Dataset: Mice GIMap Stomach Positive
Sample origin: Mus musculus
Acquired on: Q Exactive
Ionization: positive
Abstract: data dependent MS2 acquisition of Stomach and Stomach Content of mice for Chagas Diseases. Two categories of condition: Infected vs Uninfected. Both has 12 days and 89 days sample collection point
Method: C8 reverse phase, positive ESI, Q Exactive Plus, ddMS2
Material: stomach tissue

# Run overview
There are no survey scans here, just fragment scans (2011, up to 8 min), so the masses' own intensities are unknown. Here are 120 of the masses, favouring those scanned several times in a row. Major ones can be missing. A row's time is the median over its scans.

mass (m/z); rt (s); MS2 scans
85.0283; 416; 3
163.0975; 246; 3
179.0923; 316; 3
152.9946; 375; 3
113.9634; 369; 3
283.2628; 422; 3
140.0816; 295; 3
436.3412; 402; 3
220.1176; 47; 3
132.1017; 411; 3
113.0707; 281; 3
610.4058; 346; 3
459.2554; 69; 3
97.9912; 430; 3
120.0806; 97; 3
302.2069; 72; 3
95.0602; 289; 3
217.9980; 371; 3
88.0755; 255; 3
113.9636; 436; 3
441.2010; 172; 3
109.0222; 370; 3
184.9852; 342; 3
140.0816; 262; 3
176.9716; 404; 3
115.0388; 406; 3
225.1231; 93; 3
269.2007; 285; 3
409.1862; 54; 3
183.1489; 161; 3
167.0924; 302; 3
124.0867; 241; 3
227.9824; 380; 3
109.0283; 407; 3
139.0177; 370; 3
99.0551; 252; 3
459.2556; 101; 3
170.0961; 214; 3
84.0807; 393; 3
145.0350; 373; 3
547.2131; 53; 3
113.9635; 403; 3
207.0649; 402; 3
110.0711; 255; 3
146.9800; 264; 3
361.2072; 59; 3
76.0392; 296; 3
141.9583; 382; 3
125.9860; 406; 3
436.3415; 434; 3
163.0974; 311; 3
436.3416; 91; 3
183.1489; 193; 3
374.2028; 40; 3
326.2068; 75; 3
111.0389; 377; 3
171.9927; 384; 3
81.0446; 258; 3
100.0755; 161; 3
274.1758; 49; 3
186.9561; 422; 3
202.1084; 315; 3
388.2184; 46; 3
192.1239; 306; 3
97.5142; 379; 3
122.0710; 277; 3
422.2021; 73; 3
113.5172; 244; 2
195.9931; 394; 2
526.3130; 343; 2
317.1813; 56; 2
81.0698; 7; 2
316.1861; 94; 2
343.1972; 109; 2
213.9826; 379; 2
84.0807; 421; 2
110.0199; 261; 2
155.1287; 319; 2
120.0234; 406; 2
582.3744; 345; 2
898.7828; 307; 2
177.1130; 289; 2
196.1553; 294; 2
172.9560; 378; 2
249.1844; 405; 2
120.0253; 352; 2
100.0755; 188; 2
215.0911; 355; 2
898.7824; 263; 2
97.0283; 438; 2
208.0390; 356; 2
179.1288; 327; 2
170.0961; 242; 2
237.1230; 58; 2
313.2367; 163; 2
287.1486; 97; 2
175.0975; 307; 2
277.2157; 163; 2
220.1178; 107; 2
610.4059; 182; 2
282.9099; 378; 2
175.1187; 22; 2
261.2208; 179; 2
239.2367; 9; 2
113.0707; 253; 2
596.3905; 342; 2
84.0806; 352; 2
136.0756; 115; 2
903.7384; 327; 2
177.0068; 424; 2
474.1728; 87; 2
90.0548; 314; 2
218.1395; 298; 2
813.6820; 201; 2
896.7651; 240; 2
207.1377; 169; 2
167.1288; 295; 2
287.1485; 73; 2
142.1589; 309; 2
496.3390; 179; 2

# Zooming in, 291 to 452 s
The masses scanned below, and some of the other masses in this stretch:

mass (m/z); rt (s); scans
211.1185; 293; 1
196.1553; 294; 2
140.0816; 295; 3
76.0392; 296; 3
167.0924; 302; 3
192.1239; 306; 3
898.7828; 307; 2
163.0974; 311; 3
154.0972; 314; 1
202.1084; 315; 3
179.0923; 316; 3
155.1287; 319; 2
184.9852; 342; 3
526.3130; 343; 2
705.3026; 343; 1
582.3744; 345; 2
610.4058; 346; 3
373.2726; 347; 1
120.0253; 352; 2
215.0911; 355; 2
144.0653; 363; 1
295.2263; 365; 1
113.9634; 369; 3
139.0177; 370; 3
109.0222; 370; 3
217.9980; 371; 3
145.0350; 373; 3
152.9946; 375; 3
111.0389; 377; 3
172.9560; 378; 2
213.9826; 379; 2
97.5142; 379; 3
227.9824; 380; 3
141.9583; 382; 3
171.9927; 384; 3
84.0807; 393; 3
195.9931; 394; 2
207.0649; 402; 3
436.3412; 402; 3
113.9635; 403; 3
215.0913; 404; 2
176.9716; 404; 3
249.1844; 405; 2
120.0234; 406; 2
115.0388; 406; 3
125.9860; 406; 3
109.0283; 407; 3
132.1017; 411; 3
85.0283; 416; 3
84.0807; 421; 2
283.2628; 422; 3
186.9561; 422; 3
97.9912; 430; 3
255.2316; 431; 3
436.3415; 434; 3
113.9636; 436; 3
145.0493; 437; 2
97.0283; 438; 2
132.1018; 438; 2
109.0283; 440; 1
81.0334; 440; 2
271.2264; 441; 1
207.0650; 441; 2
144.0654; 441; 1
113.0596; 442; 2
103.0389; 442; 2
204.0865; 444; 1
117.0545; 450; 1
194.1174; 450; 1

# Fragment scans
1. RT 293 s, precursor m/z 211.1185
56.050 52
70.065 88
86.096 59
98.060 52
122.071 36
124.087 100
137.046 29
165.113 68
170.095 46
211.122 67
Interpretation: Best ion formula, uncertain: C9H15N4O2+. Confidence 0.51.
Assigned peaks:
- m/z 56.050 C3H6N+ (C6H9N3O2 lost)
- m/z 70.065 C4H8N+ (C5H7N3O2 lost)
- m/z 86.096 C5H12N+ (C4H3N3O2 lost)
- m/z 98.060 C5H8NO+ (C4H7N3O lost)
- m/z 122.071 C6H8N3+ (C3H7NO2 lost)
- m/z 124.087 C6H10N3+ (C3H5NO2 lost)
- m/z 137.046 C5H5N4O+ (C4H10O lost)
- m/z 165.113 C8H13N4+ (CH2O2 lost)

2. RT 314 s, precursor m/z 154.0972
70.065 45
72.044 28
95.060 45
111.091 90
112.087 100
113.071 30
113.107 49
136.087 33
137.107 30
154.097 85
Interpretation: The ion is C7H12N3O+. Confidence 1.00.
Assigned peaks:
- m/z 70.065 C4H8N+ (C3H4N2O lost)
- m/z 72.044 C3H6NO+ (C4H6N2 lost)
- m/z 95.060 C5H7N2+ (C2H5NO lost)
- m/z 111.091 C6H11N2+ (HNCO lost)
- m/z 112.087 C5H10N3+ (C2H2O lost)
- m/z 113.071 C5H9N2O+ (C2H3N lost)
- m/z 136.087 C7H10N3+ (H2O lost)
- m/z 154.097 C7H12N3O+ (precursor)

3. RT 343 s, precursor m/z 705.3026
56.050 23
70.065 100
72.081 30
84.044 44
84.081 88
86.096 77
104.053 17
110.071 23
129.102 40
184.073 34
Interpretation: Formula only (level 4): C37H42F2N6O4S, [M+H]+.
Assigned peaks:
- m/z 56.050 C3H6N+
- m/z 70.065 C4H8N+
- m/z 72.081 C4H10N+
- m/z 84.044 C4H6NO+
- m/z 84.081 C5H10N+
- m/z 86.096 C5H12N+
- m/z 104.053 C4H10NS+
- m/z 110.071 C5H8N3+
- m/z 129.102 C6H13N2O+

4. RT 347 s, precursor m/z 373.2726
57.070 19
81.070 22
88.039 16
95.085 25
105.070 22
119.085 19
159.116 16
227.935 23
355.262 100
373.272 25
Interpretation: The ion is C24H37O3+. Confidence 1.00. Likely class: Steroids and steroid derivatives.
Assigned peaks:
- m/z 57.070 C4H9+
- m/z 81.070 C6H9+
- m/z 95.085 C7H11+
- m/z 105.070 C8H9+
- m/z 119.085 C9H11+
- m/z 159.116 C12H15+
- m/z 355.262 C24H35O2+ (H2O lost)
- m/z 373.272 C24H37O3+ (precursor)

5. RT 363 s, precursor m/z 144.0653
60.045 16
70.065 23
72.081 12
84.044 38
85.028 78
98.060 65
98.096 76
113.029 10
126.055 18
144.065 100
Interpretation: The ion is C6H10NO3+. Confidence 1.00.
Assigned peaks:
- m/z 60.045 C2H6NO+ (C4H4O2 lost)
- m/z 70.065 C4H8N+ (C2H2O3 lost)
- m/z 72.081 C4H10N+ (C2O3 lost)
- m/z 84.044 C4H6NO+ (C2H4O2 lost)
- m/z 85.028 C4H5O2+ (C2H5NO lost)
- m/z 98.060 C5H8NO+ (CH2O2 lost)
- m/z 126.055 C6H8NO2+ (H2O lost)
- m/z 144.065 C6H10NO3+ (precursor)

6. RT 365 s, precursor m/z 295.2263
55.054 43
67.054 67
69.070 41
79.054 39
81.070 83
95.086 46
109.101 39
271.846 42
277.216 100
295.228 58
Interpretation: C18H30O3, [M+H]+: FA 18:3;O or an isomer (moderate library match). Compound class: fatty acid.
Assigned peaks:
- m/z 55.054 C4H7+
- m/z 67.054 C5H7+
- m/z 69.070 C5H9+
- m/z 79.054 C6H7+
- m/z 81.070 C6H9+
- m/z 95.086 C7H11+
- m/z 109.101 C8H13+ (C10H18O3 lost)
- m/z 277.216 C18H29O2+ (H2O lost)
- m/z 295.228 C18H31O3+ (precursor)

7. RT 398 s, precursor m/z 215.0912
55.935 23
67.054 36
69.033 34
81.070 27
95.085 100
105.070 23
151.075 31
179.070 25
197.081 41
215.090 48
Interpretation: C10H15O5+ fits the precursor's mass; [M+H]+ of C10H14O5. Structure not assigned.
Assigned peaks:
- m/z 67.054 C5H7+ (C5H8O5 lost)
- m/z 69.033 C4H5O+ (C6H10O4 lost)
- m/z 81.070 C6H9+ (C4H6O5 lost)
- m/z 95.085 C7H11+ (C3H4O5 lost)
- m/z 105.070 C8H9+ (C2H6O5 lost)
- m/z 151.075 C9H11O2+ (CH2O2 + H2O lost)
- m/z 179.070 C10H11O3+ (2 H2O lost)
- m/z 197.081 C10H13O4+ (H2O lost)
- m/z 215.090 C10H15O5+ (precursor)

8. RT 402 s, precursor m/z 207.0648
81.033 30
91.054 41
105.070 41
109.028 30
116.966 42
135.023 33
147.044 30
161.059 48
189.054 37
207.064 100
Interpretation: The ion is C11H11O4+. Confidence 0.95.
Assigned peaks:
- m/z 81.033 C5H5O+ (C6H6O3 lost)
- m/z 91.054 C7H7+ (C4H4O4 lost)
- m/z 105.070 C8H9+ (C3H2O4 lost)
- m/z 109.028 C6H5O2+ (C5H6O2 lost)
- m/z 147.044 C9H7O2+ (C2H4O2 lost)
- m/z 161.059 C10H9O2+ (CH2O2 lost)
- m/z 189.054 C11H9O3+ (H2O lost)
- m/z 207.064 C11H11O4+ (precursor)

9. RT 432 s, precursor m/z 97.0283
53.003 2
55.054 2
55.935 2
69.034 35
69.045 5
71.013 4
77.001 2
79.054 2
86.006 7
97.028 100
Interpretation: The ion is C5H5O2+. Possibly formed in the source. Confidence 1.00.
Assigned peaks:
- m/z 53.003 C3HO+ (C2H4O lost)
- m/z 69.034 C4H5O+ (CO lost)
- m/z 71.013 C3H3O2+ (C2H2 lost)
- m/z 97.028 C5H5O2+ (precursor)

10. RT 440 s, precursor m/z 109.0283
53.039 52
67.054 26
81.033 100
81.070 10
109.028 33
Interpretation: The ion is C6H5O2+. Confidence 1.00.
Assigned peaks:
- m/z 53.039 C4H5+ (C2O2 lost)
- m/z 81.033 C5H5O+ (CO lost)
- m/z 109.028 C6H5O2+ (precursor)
Candidates, with the chance of each:
- 5-Hydroxymethyl-2-furancarboxaldehyde, O=Cc1ccc(CO)o1 as [M+H-H2O]+ (0.21)
- 1,4-benzoquinone, O=C1C=CC(=O)C=C1 as [M+H]+ (0.04)
- none of these (0.75)

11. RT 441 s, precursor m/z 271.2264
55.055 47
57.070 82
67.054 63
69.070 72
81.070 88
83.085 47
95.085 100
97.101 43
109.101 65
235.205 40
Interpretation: Level 3: related to the [M+H]+ ion of 8-hydroxy-8-(3-octyloxiran-2-yl)octanoic acid, CCCCCCCCC1OC1C(O)CCCCCCC(=O)O, with -C2H4O (-44.0262 Da). So [M+H]+ of C16H30O3. Treat the relationship as a lead only.
Assigned peaks:
- m/z 55.055 C4H7+
- m/z 57.070 C4H9+
- m/z 67.054 C5H7+
- m/z 69.070 C5H9+
- m/z 81.070 C6H9+ (C10H22O3 lost)
- m/z 83.085 C6H11+ (C10H20O3 lost)
- m/z 95.085 C7H11+ (C9H20O3 lost)
- m/z 97.101 C7H13+ (C9H18O3 lost)
- m/z 109.101 C8H13+ (C8H18O3 lost)
- m/z 235.205 C16H27O+ (2 H2O lost)

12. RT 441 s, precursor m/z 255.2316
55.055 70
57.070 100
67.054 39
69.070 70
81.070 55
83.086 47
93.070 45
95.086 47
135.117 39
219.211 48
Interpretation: The ion is C16H31O2+. Confidence 1.00. Likely class: Fatty Acyls.
Assigned peaks:
- m/z 55.055 C4H7+
- m/z 57.070 C4H9+ (C12H22O2 lost)
- m/z 67.054 C5H7+ (C11H24O2 lost)
- m/z 69.070 C5H9+ (C11H22O2 lost)
- m/z 81.070 C6H9+ (C10H22O2 lost)
- m/z 83.086 C6H11+ (C10H20O2 lost)
- m/z 93.070 C7H9+
- m/z 95.086 C7H11+ (C9H20O2 lost)
- m/z 135.117 C10H15+
- m/z 219.211 C16H27+ (2 H2O lost)

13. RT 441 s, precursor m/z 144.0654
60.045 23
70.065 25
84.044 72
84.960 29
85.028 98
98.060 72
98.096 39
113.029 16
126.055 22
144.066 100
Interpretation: The ion is C6H10NO3+. Confidence 1.00.
Assigned peaks:
- m/z 60.045 C2H6NO+ (C4H4O2 lost)
- m/z 70.065 C4H8N+ (C2H2O3 lost)
- m/z 84.044 C4H6NO+ (C2H4O2 lost)
- m/z 85.028 C4H5O2+ (C2H5NO lost)
- m/z 98.060 C5H8NO+ (CH2O2 lost)
- m/z 126.055 C6H8NO2+ (H2O lost)
- m/z 144.066 C6H10NO3+ (precursor)

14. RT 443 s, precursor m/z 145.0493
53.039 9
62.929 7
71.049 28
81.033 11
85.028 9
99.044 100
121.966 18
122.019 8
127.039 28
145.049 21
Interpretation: The ion is C6H9O4+. Confidence 1.00.
Assigned peaks:
- m/z 53.039 C4H5+ (C2H4O4 lost)
- m/z 71.049 C4H7O+ (C2H2O3 lost)
- m/z 81.033 C5H5O+ (CH2O2 + H2O lost)
- m/z 85.028 C4H5O2+ (C2H4O2 lost)
- m/z 99.044 C5H7O2+ (CH2O2 lost)
- m/z 127.039 C6H7O3+ (H2O lost)
- m/z 145.049 C6H9O4+ (precursor)

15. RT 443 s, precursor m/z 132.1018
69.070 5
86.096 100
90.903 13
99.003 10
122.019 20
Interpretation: Likely formula C6H13NO2 ([M+H]+, ion C6H14NO2+). Confidence 0.99. Likely class: Carboxylic acids and derivatives.
Assigned peaks:
- m/z 69.070 C5H9+ (CH5NO2 lost)
- m/z 86.096 C5H12N+ (CH2O2 lost)
Candidates for C6H13NO2 [M+H]+, with the chance of each:
- Leucine, CC(C)CC(N)C(=O)O (0.30)
- Isoleucine, CCC(C)C(N)C(=O)O (0.13)
- Norleucine, CCCCC(N)C(=O)O (0.03)
- none of these (0.54)

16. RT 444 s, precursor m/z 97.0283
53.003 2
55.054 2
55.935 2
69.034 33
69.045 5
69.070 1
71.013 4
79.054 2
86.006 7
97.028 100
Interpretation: The ion is C5H5O2+. Possibly formed in the source. Confidence 1.00.
Assigned peaks:
- m/z 53.003 C3HO+ (C2H4O lost)
- m/z 69.034 C4H5O+ (CO lost)
- m/z 71.013 C3H3O2+ (C2H2 lost)
- m/z 97.028 C5H5O2+ (precursor)

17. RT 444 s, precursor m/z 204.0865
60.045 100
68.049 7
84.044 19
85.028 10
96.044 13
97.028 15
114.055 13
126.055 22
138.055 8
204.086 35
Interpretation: The ion is C8H14NO5+. Confidence 1.00. Likely class: Organooxygen compounds.
Assigned peaks:
- m/z 60.045 C2H6NO+ (C6H8O4 lost)
- m/z 68.049 C4H6N+ (C4H8O5 lost)
- m/z 84.044 C4H6NO+ (C4H8O4 lost)
- m/z 85.028 C4H5O2+ (C4H9NO3 lost)
- m/z 96.044 C5H6NO+ (C3H8O4 lost)
- m/z 97.028 C5H5O2+ (C3H9NO3 lost)
- m/z 114.055 C5H8NO2+ (C3H6O3 lost)
- m/z 126.055 C6H8NO2+ (C2H6O3 lost)
- m/z 138.055 C7H8NO2+
- m/z 204.086 C8H14NO5+ (precursor)

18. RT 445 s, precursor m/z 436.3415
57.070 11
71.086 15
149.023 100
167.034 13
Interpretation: Likely formula C26H42O4 ([M+NH4]+, ion C26H46NO4+). Confidence 0.97. Likely class: Benzene and substituted derivatives.
Assigned peaks:
- m/z 57.070 C4H9+
- m/z 71.086 C5H11+
- m/z 149.023 C8H5O3+
- m/z 167.034 C8H7O4+

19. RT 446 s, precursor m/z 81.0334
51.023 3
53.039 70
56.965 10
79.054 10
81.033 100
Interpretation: The ion is C5H5O+. Possibly formed in the source. Confidence 1.00.
Assigned peaks:
- m/z 51.023 C4H3+ (CH2O lost)
- m/z 53.039 C4H5+ (CO lost)
- m/z 81.033 C5H5O+ (precursor)

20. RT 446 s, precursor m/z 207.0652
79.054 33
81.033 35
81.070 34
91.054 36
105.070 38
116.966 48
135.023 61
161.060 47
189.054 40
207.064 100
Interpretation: The ion is C11H11O4+. Confidence 1.00.
Assigned peaks:
- m/z 79.054 C6H7+ (C5H4O4 lost)
- m/z 81.033 C5H5O+ (C6H6O3 lost)
- m/z 91.054 C7H7+ (C4H4O4 lost)
- m/z 105.070 C8H9+ (C3H2O4 lost)
- m/z 161.060 C10H9O2+ (CH2O2 lost)
- m/z 189.054 C11H9O3+ (H2O lost)
- m/z 207.064 C11H11O4+ (precursor)

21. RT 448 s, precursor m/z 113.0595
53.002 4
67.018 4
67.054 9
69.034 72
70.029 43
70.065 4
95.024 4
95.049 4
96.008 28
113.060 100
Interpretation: The ion is C6H9O2+. Confidence 1.00.
Assigned peaks:
- m/z 53.002 C3HO+ (C3H8O lost)
- m/z 67.018 C4H3O+ (C2H6O lost)
- m/z 67.054 C5H7+ (CH2O2 lost)
- m/z 69.034 C4H5O+ (C2H4O lost)
- m/z 95.049 C6H7O+ (H2O lost)
- m/z 113.060 C6H9O2+ (precursor)

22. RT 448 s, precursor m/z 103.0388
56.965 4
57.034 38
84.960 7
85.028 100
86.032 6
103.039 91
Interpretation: Best ion formula, uncertain: C4H7O3+. Confidence 0.58.
Assigned peaks:
- m/z 57.034 C3H5O+ (CH2O2 lost)
- m/z 85.028 C4H5O2+ (H2O lost)
- m/z 103.039 C4H7O3+ (precursor)

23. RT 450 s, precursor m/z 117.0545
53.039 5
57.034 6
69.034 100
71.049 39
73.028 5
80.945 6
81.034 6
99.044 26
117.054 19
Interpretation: Likely formula C5H8O3 ([M+H]+, ion C5H9O3+). Confidence 0.89.
Assigned peaks:
- m/z 53.039 C4H5+ (CH2O2 + H2O lost)
- m/z 57.034 C3H5O+ (C2H4O2 lost)
- m/z 69.034 C4H5O+ (CH4O2 lost)
- m/z 71.049 C4H7O+ (CH2O2 lost)
- m/z 73.028 C3H5O2+ (C2H4O lost)
- m/z 81.034 C5H5O+ (2 H2O lost)
- m/z 99.044 C5H7O2+ (H2O lost)
- m/z 117.054 C5H9O3+ (precursor)
Candidates, with the chance of each:
- 3,7-dioxabicyclo[4.1.0]heptan-5-ol, OC1COCC2OC12 as [M+H]+ (0.05)
- 2,5-Anhydro-xylitol, OCC1OCC(O)C1O as [M+H-H2O]+ (0.04)
- 2-(hydroxymethyl)-2,3-dihydrofuran-3-ol, OCC1OC=CC1O as [M+H]+ (0.04)
- 2,6-dioxabicyclo[3.2.0]heptan-4-ol, OC1COC2COC12 as [M+H]+ (0.03)
- none of these (0.84)

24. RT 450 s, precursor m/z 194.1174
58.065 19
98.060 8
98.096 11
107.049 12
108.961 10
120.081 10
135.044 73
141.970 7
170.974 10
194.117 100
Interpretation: The ion is C11H16NO2+. Confidence 1.00.
Assigned peaks:
- m/z 58.065 C3H8N+ (C8H8O2 lost)
- m/z 98.060 C5H8NO+ (C6H8O lost)
- m/z 98.096 C6H12N+ (C5H4O2 lost)
- m/z 107.049 C7H7O+ (C4H9NO lost)
- m/z 120.081 C8H10N+ (C3H6O2 lost)
- m/z 135.044 C8H7O2+ (C3H9N lost)
- m/z 194.117 C11H16NO2+ (precursor)

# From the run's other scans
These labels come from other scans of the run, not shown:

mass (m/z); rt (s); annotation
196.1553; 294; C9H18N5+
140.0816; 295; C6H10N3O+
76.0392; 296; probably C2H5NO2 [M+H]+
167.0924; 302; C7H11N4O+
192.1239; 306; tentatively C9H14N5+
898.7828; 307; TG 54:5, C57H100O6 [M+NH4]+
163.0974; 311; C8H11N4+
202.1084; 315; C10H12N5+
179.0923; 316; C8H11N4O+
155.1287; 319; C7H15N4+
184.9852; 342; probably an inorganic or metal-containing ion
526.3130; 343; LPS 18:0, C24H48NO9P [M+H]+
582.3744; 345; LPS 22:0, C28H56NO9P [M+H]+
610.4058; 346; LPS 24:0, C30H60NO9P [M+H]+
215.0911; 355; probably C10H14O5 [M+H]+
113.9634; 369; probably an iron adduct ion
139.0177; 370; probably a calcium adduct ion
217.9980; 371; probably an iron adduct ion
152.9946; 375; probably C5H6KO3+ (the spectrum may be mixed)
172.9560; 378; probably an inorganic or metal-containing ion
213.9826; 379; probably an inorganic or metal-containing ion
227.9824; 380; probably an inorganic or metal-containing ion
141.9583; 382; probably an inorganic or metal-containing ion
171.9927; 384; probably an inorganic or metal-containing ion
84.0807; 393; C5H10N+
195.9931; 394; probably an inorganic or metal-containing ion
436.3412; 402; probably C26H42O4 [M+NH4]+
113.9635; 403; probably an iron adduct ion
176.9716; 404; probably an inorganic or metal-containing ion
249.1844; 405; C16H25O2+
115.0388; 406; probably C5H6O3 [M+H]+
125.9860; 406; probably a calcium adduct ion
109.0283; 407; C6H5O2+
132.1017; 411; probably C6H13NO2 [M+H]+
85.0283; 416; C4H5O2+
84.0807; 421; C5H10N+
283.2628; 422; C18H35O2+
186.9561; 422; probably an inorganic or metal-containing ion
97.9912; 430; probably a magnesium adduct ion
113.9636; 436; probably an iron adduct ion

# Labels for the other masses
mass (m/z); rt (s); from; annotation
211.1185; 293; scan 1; tentatively C9H15N4O2+
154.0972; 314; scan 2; C7H12N3O+
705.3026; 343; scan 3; probably C37H42F2N6O4S [M+H]+
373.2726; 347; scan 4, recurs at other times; C24H37O3+ (perhaps background, or a peak's tail)
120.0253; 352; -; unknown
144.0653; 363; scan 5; C6H10NO3+
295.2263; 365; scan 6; tentatively FA 18:3;O or an isomer, C18H30O3 [M+H]+
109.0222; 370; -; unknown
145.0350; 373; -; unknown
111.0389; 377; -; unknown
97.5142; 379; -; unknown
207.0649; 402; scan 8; C11H11O4+
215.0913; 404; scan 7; probably C10H14O5 [M+H]+
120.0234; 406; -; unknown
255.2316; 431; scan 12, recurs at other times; C16H31O2+ (perhaps background, or a peak's tail)
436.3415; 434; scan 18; probably C26H42O4 [M+NH4]+
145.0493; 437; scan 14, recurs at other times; C6H9O4+ (perhaps background, or a peak's tail)
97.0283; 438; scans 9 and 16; C5H5O2+
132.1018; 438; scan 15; probably C6H13NO2 [M+H]+
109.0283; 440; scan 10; C6H5O2+
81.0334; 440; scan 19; C5H5O+
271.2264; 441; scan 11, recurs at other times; probably C16H30O3 [M+H]+ (perhaps background, or a peak's tail)
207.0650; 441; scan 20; C11H11O4+
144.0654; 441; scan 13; C6H10NO3+
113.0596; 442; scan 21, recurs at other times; C6H9O2+ (perhaps background, or a peak's tail)
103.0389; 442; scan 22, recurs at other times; tentatively C4H7O3+ (perhaps background, or a peak's tail)
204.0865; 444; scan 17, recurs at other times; C8H14NO5+ (perhaps background, or a peak's tail)
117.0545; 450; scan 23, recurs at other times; probably C5H8O3 [M+H]+ (perhaps background, or a peak's tail)
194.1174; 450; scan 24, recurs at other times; C11H16NO2+ (perhaps background, or a peak's tail)